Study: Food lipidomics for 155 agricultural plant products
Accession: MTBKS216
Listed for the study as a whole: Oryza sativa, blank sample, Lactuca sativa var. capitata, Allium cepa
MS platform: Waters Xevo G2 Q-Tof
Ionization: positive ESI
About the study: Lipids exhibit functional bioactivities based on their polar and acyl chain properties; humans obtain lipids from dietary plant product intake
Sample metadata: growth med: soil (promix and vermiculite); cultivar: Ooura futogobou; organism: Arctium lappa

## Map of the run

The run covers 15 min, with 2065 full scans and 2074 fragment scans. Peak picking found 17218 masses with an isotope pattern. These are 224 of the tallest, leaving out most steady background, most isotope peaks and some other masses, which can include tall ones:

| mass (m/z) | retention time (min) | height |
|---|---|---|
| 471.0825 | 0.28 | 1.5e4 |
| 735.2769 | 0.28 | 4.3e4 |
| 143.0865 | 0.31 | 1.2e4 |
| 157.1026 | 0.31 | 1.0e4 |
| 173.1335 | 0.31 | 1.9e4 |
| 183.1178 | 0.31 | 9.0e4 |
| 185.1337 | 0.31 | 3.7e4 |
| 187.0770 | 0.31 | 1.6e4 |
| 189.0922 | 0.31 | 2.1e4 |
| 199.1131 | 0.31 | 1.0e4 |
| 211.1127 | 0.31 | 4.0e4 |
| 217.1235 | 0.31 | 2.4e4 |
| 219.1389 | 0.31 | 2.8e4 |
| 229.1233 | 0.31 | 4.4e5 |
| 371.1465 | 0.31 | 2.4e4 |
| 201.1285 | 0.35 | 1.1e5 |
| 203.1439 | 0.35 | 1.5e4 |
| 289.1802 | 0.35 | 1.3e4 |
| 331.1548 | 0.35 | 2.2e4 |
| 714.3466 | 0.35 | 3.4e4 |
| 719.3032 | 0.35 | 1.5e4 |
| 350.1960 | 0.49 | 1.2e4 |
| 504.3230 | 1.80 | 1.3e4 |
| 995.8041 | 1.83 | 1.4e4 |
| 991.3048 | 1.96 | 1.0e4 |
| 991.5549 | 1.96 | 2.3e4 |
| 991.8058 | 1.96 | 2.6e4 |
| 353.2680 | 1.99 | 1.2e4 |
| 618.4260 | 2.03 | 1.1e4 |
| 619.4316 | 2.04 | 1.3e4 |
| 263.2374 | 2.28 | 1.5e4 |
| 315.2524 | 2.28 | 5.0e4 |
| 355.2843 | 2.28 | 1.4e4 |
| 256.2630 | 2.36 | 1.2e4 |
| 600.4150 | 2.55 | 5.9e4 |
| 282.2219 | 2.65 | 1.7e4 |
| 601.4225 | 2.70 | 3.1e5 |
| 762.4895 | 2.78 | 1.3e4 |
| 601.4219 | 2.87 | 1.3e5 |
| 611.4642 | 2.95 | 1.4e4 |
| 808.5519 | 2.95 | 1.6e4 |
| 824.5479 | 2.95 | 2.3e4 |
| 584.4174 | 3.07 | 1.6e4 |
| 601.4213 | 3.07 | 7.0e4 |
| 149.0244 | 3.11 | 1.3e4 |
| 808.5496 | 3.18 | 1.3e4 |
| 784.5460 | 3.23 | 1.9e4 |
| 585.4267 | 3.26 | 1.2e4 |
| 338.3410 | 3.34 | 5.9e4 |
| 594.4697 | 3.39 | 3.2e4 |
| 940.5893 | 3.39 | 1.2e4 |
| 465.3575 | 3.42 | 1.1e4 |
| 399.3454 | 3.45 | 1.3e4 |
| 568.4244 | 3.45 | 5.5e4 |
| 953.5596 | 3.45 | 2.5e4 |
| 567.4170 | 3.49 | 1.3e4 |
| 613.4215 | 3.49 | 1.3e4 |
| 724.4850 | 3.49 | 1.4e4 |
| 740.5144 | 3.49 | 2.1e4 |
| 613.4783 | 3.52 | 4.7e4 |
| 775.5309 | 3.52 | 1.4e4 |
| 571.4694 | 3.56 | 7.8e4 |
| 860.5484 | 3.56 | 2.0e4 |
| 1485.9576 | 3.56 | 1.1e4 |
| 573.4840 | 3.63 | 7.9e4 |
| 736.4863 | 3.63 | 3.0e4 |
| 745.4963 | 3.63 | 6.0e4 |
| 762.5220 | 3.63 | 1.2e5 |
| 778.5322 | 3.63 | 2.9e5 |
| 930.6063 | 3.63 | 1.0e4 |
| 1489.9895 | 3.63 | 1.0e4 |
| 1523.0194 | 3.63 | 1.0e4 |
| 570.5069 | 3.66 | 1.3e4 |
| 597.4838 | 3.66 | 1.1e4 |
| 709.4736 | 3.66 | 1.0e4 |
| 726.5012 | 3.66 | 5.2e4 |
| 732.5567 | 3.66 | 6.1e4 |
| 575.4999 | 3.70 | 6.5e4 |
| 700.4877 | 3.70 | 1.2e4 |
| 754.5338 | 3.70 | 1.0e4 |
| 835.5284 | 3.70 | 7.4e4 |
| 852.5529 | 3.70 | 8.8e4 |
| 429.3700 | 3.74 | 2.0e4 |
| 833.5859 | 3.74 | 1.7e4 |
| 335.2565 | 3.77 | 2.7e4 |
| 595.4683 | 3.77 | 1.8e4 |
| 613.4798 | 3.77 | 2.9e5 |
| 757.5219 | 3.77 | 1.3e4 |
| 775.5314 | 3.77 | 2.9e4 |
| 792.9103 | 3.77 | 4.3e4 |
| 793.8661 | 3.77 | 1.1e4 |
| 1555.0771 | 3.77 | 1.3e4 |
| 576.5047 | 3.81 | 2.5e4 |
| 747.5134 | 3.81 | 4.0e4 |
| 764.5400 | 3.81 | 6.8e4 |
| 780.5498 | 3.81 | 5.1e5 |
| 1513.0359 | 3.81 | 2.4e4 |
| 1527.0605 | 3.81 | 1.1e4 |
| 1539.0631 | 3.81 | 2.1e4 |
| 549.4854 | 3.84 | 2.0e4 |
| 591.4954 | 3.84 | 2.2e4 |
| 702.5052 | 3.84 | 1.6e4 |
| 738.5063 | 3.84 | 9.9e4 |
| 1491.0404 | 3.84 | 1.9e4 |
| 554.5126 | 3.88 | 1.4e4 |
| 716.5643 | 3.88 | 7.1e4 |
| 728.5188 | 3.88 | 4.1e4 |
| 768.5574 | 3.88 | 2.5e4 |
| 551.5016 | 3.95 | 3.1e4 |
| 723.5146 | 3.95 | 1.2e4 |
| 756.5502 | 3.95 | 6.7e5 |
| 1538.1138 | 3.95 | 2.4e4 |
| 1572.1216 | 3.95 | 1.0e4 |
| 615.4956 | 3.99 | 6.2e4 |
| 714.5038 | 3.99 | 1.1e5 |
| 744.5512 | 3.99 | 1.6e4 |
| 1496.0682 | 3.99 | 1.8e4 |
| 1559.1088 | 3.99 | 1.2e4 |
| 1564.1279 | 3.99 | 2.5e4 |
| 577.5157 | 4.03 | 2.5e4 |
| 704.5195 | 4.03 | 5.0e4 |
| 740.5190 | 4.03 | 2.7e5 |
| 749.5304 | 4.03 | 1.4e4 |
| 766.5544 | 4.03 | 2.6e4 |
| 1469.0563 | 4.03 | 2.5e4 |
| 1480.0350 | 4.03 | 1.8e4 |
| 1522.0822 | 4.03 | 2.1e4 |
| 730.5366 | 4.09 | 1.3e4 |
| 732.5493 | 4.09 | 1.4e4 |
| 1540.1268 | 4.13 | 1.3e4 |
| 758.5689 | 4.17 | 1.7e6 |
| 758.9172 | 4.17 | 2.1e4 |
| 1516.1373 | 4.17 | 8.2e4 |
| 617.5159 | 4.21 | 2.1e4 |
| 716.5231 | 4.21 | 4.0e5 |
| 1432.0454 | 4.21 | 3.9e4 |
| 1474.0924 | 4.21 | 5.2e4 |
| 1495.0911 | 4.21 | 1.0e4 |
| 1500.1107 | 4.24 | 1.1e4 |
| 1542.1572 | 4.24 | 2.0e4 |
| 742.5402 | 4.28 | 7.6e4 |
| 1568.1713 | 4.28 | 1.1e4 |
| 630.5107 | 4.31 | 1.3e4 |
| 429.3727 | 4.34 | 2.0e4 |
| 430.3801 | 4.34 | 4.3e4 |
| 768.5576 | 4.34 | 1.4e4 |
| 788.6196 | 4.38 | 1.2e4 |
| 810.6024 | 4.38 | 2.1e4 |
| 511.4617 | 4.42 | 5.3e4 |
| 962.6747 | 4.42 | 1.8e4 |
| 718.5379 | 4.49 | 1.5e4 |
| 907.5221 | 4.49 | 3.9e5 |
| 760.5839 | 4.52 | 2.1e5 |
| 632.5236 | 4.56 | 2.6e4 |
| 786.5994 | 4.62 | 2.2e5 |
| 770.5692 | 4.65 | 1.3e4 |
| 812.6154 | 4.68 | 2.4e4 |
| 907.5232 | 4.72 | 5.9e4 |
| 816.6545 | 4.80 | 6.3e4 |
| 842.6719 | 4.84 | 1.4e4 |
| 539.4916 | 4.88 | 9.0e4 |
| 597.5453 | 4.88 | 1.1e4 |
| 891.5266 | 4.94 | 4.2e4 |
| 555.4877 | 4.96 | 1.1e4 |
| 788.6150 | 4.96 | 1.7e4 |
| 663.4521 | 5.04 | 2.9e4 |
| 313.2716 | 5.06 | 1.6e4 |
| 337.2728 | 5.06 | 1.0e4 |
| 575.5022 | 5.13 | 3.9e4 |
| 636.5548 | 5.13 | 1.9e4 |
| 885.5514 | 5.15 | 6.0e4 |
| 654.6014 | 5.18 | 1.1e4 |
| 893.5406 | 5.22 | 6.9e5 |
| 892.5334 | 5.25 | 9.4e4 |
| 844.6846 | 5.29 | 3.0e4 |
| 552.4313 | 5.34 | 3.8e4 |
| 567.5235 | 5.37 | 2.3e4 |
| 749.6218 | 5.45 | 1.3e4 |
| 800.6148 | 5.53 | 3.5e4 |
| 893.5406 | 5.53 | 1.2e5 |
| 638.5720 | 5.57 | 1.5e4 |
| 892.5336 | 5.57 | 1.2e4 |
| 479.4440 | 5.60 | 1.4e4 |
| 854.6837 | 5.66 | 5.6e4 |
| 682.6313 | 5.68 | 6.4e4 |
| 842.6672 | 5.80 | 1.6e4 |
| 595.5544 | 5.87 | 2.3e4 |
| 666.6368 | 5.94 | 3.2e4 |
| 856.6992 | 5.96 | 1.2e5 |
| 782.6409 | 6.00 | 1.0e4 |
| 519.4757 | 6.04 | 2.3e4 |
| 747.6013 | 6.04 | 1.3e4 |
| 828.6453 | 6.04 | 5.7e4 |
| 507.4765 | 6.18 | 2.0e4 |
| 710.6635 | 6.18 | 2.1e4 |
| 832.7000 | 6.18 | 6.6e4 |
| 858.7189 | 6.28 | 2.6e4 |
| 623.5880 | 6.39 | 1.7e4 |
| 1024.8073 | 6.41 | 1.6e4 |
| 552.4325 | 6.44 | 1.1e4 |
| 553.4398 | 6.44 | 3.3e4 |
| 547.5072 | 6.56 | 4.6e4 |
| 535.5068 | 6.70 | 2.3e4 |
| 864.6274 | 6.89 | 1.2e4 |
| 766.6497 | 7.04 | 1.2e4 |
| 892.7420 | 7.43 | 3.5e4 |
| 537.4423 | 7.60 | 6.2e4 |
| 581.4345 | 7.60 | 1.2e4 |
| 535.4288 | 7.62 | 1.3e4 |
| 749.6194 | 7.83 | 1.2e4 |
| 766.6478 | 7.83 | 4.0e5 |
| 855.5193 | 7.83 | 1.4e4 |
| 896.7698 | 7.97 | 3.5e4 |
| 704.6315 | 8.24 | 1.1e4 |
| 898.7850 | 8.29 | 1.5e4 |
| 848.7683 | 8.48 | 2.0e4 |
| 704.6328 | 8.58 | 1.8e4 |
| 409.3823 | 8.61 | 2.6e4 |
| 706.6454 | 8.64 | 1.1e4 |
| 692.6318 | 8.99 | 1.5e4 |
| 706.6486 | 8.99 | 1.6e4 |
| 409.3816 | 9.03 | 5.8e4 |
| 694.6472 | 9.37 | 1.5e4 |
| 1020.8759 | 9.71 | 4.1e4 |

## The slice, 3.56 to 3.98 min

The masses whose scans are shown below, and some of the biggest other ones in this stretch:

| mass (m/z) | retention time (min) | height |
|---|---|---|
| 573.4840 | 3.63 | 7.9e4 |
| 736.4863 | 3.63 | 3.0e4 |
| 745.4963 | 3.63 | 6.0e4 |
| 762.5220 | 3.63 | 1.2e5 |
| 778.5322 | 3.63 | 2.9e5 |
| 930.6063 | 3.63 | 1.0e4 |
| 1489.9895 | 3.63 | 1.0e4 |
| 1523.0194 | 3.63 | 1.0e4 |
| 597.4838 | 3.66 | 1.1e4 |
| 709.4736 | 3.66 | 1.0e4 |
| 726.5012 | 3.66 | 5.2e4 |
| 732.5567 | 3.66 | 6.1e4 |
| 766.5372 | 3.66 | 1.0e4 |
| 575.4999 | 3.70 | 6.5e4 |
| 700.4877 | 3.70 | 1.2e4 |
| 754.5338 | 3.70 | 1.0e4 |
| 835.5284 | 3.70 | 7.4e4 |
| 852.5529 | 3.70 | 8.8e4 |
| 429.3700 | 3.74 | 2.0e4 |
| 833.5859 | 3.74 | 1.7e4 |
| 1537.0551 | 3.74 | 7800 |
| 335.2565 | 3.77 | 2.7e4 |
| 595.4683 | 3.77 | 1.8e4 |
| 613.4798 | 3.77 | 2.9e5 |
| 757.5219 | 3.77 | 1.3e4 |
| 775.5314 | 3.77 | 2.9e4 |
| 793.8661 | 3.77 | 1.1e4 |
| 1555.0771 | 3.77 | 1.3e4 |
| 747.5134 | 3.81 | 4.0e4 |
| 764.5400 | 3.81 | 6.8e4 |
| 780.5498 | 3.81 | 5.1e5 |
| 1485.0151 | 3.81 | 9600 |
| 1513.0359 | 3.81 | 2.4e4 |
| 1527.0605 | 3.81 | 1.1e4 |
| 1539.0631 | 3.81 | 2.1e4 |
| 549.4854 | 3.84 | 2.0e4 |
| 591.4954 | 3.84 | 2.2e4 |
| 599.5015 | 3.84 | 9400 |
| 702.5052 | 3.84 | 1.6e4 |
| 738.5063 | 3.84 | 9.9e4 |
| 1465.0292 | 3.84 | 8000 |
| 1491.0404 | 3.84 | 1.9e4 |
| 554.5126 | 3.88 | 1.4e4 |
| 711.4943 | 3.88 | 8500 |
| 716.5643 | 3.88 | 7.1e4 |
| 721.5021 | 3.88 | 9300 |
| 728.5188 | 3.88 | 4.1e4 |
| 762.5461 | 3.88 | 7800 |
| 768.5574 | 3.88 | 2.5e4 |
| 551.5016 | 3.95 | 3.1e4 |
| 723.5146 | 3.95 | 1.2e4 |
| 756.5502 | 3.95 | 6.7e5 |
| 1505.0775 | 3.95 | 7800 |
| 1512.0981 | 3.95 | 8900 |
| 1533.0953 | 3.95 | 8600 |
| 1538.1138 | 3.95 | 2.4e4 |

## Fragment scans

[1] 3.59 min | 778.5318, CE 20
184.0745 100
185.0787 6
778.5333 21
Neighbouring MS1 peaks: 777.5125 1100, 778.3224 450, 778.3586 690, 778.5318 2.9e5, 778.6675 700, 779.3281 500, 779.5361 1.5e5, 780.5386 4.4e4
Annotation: Likely formula C44H76NO8P ([M+H]+, ion C44H77NO8P+). Class: Glycerophospholipids.

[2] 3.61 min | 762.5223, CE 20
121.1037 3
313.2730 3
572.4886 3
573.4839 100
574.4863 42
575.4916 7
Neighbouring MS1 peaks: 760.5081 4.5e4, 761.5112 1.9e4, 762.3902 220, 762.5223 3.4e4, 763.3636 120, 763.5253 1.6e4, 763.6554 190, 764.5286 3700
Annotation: Lipid: PG 34:3 (C40H73O10P, [M+NH4]+).
Peak formulas, by exact mass: m/z 573.4839 C37H65O4+

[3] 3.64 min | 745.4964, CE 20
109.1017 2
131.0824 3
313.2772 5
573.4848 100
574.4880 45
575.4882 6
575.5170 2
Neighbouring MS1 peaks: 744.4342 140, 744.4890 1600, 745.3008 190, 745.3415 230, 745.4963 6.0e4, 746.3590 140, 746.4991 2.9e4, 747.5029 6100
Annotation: Appears at about the same time as scan 2, and together they fit one molecule, C40H73O10P, as [M+NH4]+ there and [M+H]+ here. So this ion is probably C40H74O10P+.
Peak formulas, by exact mass: m/z 575.4882 C33H67O7+; m/z 573.4848 C37H65O4+

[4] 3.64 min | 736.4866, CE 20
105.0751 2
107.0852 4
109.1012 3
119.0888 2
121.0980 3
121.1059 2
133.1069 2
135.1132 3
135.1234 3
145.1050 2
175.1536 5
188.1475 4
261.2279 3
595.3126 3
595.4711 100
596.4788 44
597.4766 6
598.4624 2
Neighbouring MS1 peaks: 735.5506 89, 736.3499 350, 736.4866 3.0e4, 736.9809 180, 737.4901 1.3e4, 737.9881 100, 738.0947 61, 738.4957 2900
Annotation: [M+H]+ of PE 36:6, C41H70NO8P (rule-based lipid annotation).
Peak formulas, by exact mass: m/z 596.4788 C35H67NO4P+; m/z 595.4711 C39H63O4+

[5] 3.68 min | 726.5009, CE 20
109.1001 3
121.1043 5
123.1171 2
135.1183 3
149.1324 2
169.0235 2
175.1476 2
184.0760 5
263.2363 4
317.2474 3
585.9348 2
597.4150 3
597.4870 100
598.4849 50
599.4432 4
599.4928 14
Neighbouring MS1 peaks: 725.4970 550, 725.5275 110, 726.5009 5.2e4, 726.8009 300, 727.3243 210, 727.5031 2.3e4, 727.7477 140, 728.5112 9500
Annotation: The ion is C40H73NO8P+. Class: Glycerophospholipids.
Peak formulas, by exact mass: m/z 184.0760 C12H10NO+

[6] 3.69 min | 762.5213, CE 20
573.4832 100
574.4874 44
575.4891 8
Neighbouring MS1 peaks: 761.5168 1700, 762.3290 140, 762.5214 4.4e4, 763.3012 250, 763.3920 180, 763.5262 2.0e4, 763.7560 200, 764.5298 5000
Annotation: Likely formula C40H73O10P ([M+NH4]+, ion C40H77NO10P+).

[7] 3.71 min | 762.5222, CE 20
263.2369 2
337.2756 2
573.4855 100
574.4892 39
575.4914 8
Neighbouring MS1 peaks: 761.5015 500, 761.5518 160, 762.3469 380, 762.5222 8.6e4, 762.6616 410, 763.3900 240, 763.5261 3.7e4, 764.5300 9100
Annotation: phosphatidylglycerol (or its isomer BMP); PG 34:3; C40H73O10P; [M+NH4]+. Sum composition; the individual chains are not resolved.
Peak formulas, by exact mass: m/z 573.4855 C37H65O4+

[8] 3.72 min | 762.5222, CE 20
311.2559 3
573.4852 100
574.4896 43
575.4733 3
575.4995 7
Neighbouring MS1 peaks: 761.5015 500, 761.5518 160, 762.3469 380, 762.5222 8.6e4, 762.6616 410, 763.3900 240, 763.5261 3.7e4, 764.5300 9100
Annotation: Lipid: PG 34:3 (C40H73O10P, [M+NH4]+). Only the total of carbons and double bonds is known.
Peak formulas, by exact mass: m/z 575.4995 C37H67O4+; m/z 573.4852 C37H65O4+

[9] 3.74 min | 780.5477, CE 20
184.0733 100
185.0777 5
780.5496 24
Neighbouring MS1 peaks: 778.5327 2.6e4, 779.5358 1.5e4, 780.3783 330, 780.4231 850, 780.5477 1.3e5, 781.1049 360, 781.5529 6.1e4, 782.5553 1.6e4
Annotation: Likely formula C44H78NO8P ([M+H]+, ion C44H79NO8P+). This scan alone may not settle the call.
Peak formulas, by exact mass: m/z 780.5496 precursor; m/z 184.0733 C5H15NO4P+

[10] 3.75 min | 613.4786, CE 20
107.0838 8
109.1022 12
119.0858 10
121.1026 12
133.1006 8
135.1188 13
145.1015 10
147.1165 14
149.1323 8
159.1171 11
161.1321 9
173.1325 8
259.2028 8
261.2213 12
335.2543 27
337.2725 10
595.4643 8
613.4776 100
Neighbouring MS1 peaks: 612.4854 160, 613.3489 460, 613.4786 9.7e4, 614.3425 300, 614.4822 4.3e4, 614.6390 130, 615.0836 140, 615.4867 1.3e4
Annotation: Small ions: 173.1325 C13H17+, 161.1321 C12H17+, 159.1171 C12H15+, 149.1323 C11H17+, 147.1165 C11H15+, 145.1015 C11H13+, 133.1006 C10H13+, 119.0858 C9H11+, 109.1022 C8H13+. No confident formula. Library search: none.

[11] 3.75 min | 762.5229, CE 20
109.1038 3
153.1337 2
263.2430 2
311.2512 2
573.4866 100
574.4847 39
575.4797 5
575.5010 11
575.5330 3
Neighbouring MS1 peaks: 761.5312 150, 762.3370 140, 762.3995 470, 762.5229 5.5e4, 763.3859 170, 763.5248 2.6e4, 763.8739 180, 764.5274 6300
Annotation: The ion is C40H77NO10P+.
Peak formulas, by exact mass: m/z 575.5010 C37H67O4+; m/z 575.4797 C33H68O5P+; m/z 574.4847 C36H64NO4+; m/z 573.4866 C37H65O4+

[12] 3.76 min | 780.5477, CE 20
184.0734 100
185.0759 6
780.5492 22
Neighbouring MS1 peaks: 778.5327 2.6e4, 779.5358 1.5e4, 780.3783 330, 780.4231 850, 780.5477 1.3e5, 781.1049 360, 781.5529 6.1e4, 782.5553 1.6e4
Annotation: Likely formula C44H78NO8P ([M+H]+, ion C44H79NO8P+). This scan alone may not settle the call.
Peak formulas, by exact mass: m/z 780.5492 precursor; m/z 184.0734 C5H15NO4P+

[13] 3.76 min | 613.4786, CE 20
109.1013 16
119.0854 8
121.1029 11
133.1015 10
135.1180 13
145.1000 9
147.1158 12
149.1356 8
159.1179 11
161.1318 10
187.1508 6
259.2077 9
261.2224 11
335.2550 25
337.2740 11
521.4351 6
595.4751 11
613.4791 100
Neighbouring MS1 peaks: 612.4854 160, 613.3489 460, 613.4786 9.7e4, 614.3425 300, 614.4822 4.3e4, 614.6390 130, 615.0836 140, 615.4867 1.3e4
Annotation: The ion is C39H65O5+.

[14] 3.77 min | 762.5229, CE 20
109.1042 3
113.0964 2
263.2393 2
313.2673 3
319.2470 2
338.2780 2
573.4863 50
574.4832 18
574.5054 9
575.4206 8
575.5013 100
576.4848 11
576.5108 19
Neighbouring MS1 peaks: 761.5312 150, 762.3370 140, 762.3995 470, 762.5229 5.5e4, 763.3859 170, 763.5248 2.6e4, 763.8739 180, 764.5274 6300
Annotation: PG 34:3, C40H73O10P, [M+NH4]+; phosphatidylglycerol (or its isomer BMP) by its class-specific fragments.
Peak formulas, by exact mass: m/z 576.5108 C33H71NO4P+; m/z 576.4848 C32H66NO7+; m/z 575.5013 C37H67O4+; m/z 574.5054 C33H68NO6+; m/z 574.4832 C36H64NO4+; m/z 573.4863 C37H65O4+

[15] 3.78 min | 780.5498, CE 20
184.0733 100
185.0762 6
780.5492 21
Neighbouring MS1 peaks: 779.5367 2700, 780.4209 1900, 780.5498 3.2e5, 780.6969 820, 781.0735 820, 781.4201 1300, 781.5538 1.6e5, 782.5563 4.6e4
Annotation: Likely formula C44H78NO8P ([M+H]+, ion C44H79NO8P+).
Peak formulas, by exact mass: m/z 780.5492 precursor; m/z 184.0733 C5H15NO4P+

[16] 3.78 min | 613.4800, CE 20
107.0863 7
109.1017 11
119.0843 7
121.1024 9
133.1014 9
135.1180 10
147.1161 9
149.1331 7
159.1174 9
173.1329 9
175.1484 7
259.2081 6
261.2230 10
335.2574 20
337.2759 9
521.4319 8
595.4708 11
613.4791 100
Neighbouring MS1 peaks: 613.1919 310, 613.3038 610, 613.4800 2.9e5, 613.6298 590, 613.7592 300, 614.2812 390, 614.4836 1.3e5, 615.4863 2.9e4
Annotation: Likely formula C39H64O5 ([M+H]+, ion C39H65O5+).
Peak formulas, by exact mass: m/z 613.4791 precursor; m/z 595.4708 C39H63O4+; m/z 521.4319 C36H57O2+; m/z 337.2759 C21H37O3+; m/z 335.2574 C21H35O3+; m/z 261.2230 C18H29O+; m/z 175.1484 C13H19+; m/z 173.1329 C13H17+; m/z 159.1174 C12H15+; m/z 149.1331 C11H17+; m/z 147.1161 C11H15+; m/z 133.1014 C10H13+; m/z 109.1017 C8H13+; m/z 107.0863 C8H11+

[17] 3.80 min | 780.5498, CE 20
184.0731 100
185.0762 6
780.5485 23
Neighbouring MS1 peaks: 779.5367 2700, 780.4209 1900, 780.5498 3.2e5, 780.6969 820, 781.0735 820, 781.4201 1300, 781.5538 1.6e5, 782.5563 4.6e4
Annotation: Likely formula C44H78NO8P ([M+H]+, ion C44H79NO8P+).
Peak formulas, by exact mass: m/z 780.5485 precursor; m/z 184.0731 C5H15NO4P+

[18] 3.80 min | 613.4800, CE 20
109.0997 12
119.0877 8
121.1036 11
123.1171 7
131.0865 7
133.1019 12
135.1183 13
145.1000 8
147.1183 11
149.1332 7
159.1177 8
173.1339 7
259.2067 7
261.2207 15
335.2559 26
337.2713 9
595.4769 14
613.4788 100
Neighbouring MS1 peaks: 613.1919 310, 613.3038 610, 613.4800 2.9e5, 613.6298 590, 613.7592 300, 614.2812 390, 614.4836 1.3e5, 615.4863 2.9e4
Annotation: The ion is C39H65O5+. This scan alone may not settle the call.

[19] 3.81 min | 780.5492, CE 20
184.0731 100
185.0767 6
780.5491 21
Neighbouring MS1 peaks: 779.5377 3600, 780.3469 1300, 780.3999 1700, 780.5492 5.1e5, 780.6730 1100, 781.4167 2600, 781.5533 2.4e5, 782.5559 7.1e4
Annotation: Likely formula C44H78NO8P ([M+H]+, ion C44H79NO8P+).
Peak formulas, by exact mass: m/z 780.5491 precursor; m/z 184.0731 C5H15NO4P+

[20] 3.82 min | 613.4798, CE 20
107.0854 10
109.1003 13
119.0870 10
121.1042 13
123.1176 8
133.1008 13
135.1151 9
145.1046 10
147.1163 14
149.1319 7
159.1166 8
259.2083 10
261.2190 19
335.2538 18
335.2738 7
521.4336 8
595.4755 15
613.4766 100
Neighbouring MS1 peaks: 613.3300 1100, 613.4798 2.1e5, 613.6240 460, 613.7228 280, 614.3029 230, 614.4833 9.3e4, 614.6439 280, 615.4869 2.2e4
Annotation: Small ions: 159.1166 C12H15+, 149.1319 C11H17+, 147.1163 C11H15+, 133.1008 C10H13+, 123.1176 C9H15+, 107.0854 C8H11+. No confident formula. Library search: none.

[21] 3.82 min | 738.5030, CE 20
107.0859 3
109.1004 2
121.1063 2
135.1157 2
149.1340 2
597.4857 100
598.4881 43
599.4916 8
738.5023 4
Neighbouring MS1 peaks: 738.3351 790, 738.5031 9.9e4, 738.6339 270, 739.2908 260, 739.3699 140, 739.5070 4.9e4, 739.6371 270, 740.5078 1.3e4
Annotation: Level 3: PE 36:5 | C41H72NO8P | [M+H]+. Sum composition; the individual chains are not resolved.

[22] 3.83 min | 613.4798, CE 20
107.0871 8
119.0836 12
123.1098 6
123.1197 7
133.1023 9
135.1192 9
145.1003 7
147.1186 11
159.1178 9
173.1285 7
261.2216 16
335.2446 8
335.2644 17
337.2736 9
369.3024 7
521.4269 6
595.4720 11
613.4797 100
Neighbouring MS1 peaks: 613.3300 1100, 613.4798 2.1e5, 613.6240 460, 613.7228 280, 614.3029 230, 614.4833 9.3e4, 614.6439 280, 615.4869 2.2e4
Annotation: Ion formula probably C39H65O5+. This scan alone may not settle the call.

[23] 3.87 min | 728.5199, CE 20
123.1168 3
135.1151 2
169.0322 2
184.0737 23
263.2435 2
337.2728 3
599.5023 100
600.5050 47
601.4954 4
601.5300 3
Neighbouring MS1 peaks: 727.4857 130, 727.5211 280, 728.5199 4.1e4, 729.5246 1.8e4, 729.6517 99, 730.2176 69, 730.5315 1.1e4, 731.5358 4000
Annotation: Ion formula probably C40H75NO8P+.
Peak formulas, by exact mass: m/z 601.4954 C35H70O5P+; m/z 599.5023 C39H67O4+; m/z 184.0737 C5H15NO4P+

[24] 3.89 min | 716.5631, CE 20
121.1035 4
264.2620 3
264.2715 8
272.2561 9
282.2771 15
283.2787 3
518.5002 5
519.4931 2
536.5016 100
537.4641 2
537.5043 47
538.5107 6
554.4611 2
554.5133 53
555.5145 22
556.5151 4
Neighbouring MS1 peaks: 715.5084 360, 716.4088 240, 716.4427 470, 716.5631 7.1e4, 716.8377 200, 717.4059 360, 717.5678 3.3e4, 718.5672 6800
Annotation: Likely formula C40H77NO9 ([M+H]+, ion C40H78NO9+). Class: Sphingolipids.
Peak formulas, by exact mass: m/z 554.5133 C34H68NO4+; m/z 536.5016 C34H66NO3+

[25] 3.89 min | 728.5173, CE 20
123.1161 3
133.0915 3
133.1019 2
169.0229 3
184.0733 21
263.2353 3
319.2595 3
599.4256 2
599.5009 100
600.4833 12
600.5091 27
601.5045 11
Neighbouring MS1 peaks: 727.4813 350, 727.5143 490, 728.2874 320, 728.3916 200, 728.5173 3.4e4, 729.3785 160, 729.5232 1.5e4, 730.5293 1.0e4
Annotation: Ion formula probably C40H75NO8P+.
Peak formulas, by exact mass: m/z 600.5091 C35H71NO4P+; m/z 599.5009 C39H67O4+; m/z 184.0733 C5H15NO4P+

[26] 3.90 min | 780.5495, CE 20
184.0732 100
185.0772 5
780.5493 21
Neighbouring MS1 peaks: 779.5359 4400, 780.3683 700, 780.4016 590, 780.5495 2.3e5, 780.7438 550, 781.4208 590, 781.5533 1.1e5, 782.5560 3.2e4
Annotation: Likely formula C44H78NO8P ([M+H]+, ion C44H79NO8P+). This scan alone may not settle the call.
Peak formulas, by exact mass: m/z 780.5493 precursor; m/z 184.0732 C5H15NO4P+

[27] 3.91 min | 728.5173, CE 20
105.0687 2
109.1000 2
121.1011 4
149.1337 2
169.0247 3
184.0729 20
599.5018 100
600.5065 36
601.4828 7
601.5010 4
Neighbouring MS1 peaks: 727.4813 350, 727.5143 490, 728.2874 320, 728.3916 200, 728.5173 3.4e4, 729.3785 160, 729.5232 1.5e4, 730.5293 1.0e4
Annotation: Tentatively CCCCCC=CCC=CCCCCCCCC(=O)OCC(COP(=O)(O)OC)OC(=O)CCCCCCCC=CCC=CCCCCC or a related isomer (C40H71O8P, [M+NH4]+).
Peak formulas, by exact mass: m/z 601.4828 C38H65O5+; m/z 599.5018 C39H67O4+; m/z 184.0729 C5H15NO4P+; m/z 121.1011 C9H13+

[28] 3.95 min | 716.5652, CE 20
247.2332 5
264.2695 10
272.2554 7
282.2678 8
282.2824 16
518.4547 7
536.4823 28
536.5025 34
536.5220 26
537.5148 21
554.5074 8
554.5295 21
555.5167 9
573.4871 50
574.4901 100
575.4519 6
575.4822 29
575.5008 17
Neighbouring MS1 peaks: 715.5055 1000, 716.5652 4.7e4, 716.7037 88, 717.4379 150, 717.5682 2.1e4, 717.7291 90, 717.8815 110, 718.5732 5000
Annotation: Ion formula probably C40H78NO9+. This scan alone may not settle the call.
Peak formulas, by exact mass: m/z 575.5008 C37H67O4+; m/z 575.4519 C32H63O8+; m/z 573.4871 C37H65O4+; m/z 555.5167 C38H67O2+; m/z 554.5295 C38H68NO+; m/z 536.5220 C38H66N+; m/z 536.5025 C34H66NO3+; m/z 536.4823 C37H62NO+; m/z 264.2695 C18H34N+

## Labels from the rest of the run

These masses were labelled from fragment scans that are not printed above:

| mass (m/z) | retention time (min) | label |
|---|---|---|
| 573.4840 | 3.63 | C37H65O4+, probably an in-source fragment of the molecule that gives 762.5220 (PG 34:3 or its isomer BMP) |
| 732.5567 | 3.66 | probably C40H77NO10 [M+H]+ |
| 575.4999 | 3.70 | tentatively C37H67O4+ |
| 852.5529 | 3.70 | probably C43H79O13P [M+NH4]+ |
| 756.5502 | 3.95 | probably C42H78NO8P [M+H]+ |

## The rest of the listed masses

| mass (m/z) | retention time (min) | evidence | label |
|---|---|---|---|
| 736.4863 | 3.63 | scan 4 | PE 36:6, C41H70NO8P [M+H]+ |
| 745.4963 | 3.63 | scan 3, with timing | probably [M+H]+ of the molecule that gives 762.5220 (PG 34:3 or its isomer BMP) |
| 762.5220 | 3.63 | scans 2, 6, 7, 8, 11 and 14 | PG 34:3 or its isomer BMP, C40H73O10P [M+NH4]+ |
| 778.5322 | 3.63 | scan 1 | probably C44H76NO8P [M+H]+ |
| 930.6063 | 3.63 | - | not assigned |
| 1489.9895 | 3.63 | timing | probably [2M+H]+ of the molecule that gives 762.5220 (PG 34:3 or its isomer BMP) |
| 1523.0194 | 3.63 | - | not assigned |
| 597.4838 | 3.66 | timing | probably an in-source fragment of the molecule that gives 726.5012 (C40H73NO8P+) |
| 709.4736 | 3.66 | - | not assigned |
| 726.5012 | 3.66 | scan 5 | C40H73NO8P+ |
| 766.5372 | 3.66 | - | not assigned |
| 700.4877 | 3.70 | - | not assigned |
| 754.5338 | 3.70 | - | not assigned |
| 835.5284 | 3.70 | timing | probably [M+H]+ of the molecule that gives 852.5529 (C43H79O13P) |
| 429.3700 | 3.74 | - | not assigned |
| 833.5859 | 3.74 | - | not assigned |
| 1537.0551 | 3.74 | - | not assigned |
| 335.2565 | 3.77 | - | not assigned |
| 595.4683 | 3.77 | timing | probably [M+H-H2O]+ of the molecule that gives 613.4798 (C39H64O5) |
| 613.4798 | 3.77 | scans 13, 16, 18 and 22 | probably C39H64O5 [M+H]+ |
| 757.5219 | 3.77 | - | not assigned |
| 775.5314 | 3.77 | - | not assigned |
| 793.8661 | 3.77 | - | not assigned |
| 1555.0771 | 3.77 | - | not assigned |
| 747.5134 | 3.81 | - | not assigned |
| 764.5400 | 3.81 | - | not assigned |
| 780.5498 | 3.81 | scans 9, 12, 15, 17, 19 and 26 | probably C44H78NO8P [M+H]+ |
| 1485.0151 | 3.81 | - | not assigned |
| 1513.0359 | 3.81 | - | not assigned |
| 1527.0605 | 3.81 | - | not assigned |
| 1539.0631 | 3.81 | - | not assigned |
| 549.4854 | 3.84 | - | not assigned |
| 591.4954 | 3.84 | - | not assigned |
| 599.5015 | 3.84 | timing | probably an in-source fragment of the molecule that gives 728.5188 (C40H71O8P) |
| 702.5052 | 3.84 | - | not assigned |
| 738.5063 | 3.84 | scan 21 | PE 36:5, C41H72NO8P [M+H]+ |
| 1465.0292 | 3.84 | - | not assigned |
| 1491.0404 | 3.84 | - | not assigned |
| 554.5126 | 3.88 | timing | probably an in-source fragment of the molecule that gives 716.5643 (C40H77NO9) |
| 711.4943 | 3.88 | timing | probably [M+H]+ of the molecule that gives 728.5188 (C40H71O8P) |
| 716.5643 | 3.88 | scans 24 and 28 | probably C40H77NO9 [M+H]+ |
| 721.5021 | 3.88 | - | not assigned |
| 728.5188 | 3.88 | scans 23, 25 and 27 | tentatively CCCCCC=CCC=CCCCCCCCC(=O)OCC(COP(=O)(O)OC)OC(=O)CCCCCCCC=CCC=CCCCCC or an isomer, C40H71O8P [M+NH4]+ |
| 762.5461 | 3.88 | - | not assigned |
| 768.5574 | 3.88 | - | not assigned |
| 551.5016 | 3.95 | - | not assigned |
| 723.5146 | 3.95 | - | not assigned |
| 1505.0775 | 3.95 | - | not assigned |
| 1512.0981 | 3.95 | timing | probably [2M+H]+ of the molecule that gives 756.5502 (C42H78NO8P) |
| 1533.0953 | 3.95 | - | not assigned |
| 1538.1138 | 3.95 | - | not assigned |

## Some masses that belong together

- At 3.63 min, 4 masses probably come from one molecule, PG 34:3 or its isomer BMP (C40H73O10P): 762.5220 [M+NH4]+, 745.4963 [M+H]+, 1489.9895 [2M+H]+ and 573.4840 fragment.
- At 3.70 min, 2 masses probably come from one molecule, C43H79O13P: 852.5529 [M+NH4]+ and 835.5284 [M+H]+.
- At 3.77 min, 2 masses probably come from one molecule, C39H64O5: 613.4798 [M+H]+ and 595.4683 [M+H-H2O]+.
- At 3.88 min, 3 masses probably come from one molecule, tentatively CCCCCC=CCC=CCCCCCCCC(=O)OCC(COP(=O)(O)OC)OC(=O)CCCCCCCC=CCC=CCCCCC or an isomer (C40H71O8P): 728.5188 [M+NH4]+, 711.4943 [M+H]+ and 599.5015 fragment.
- At 3.88 min, 2 masses probably come from one molecule, C40H77NO9: 716.5643 [M+H]+ and 554.5126 fragment.
- At 3.95 min, 2 masses probably come from one molecule, C42H78NO8P: 756.5502 [M+H]+ and 1512.0981 [2M+H]+.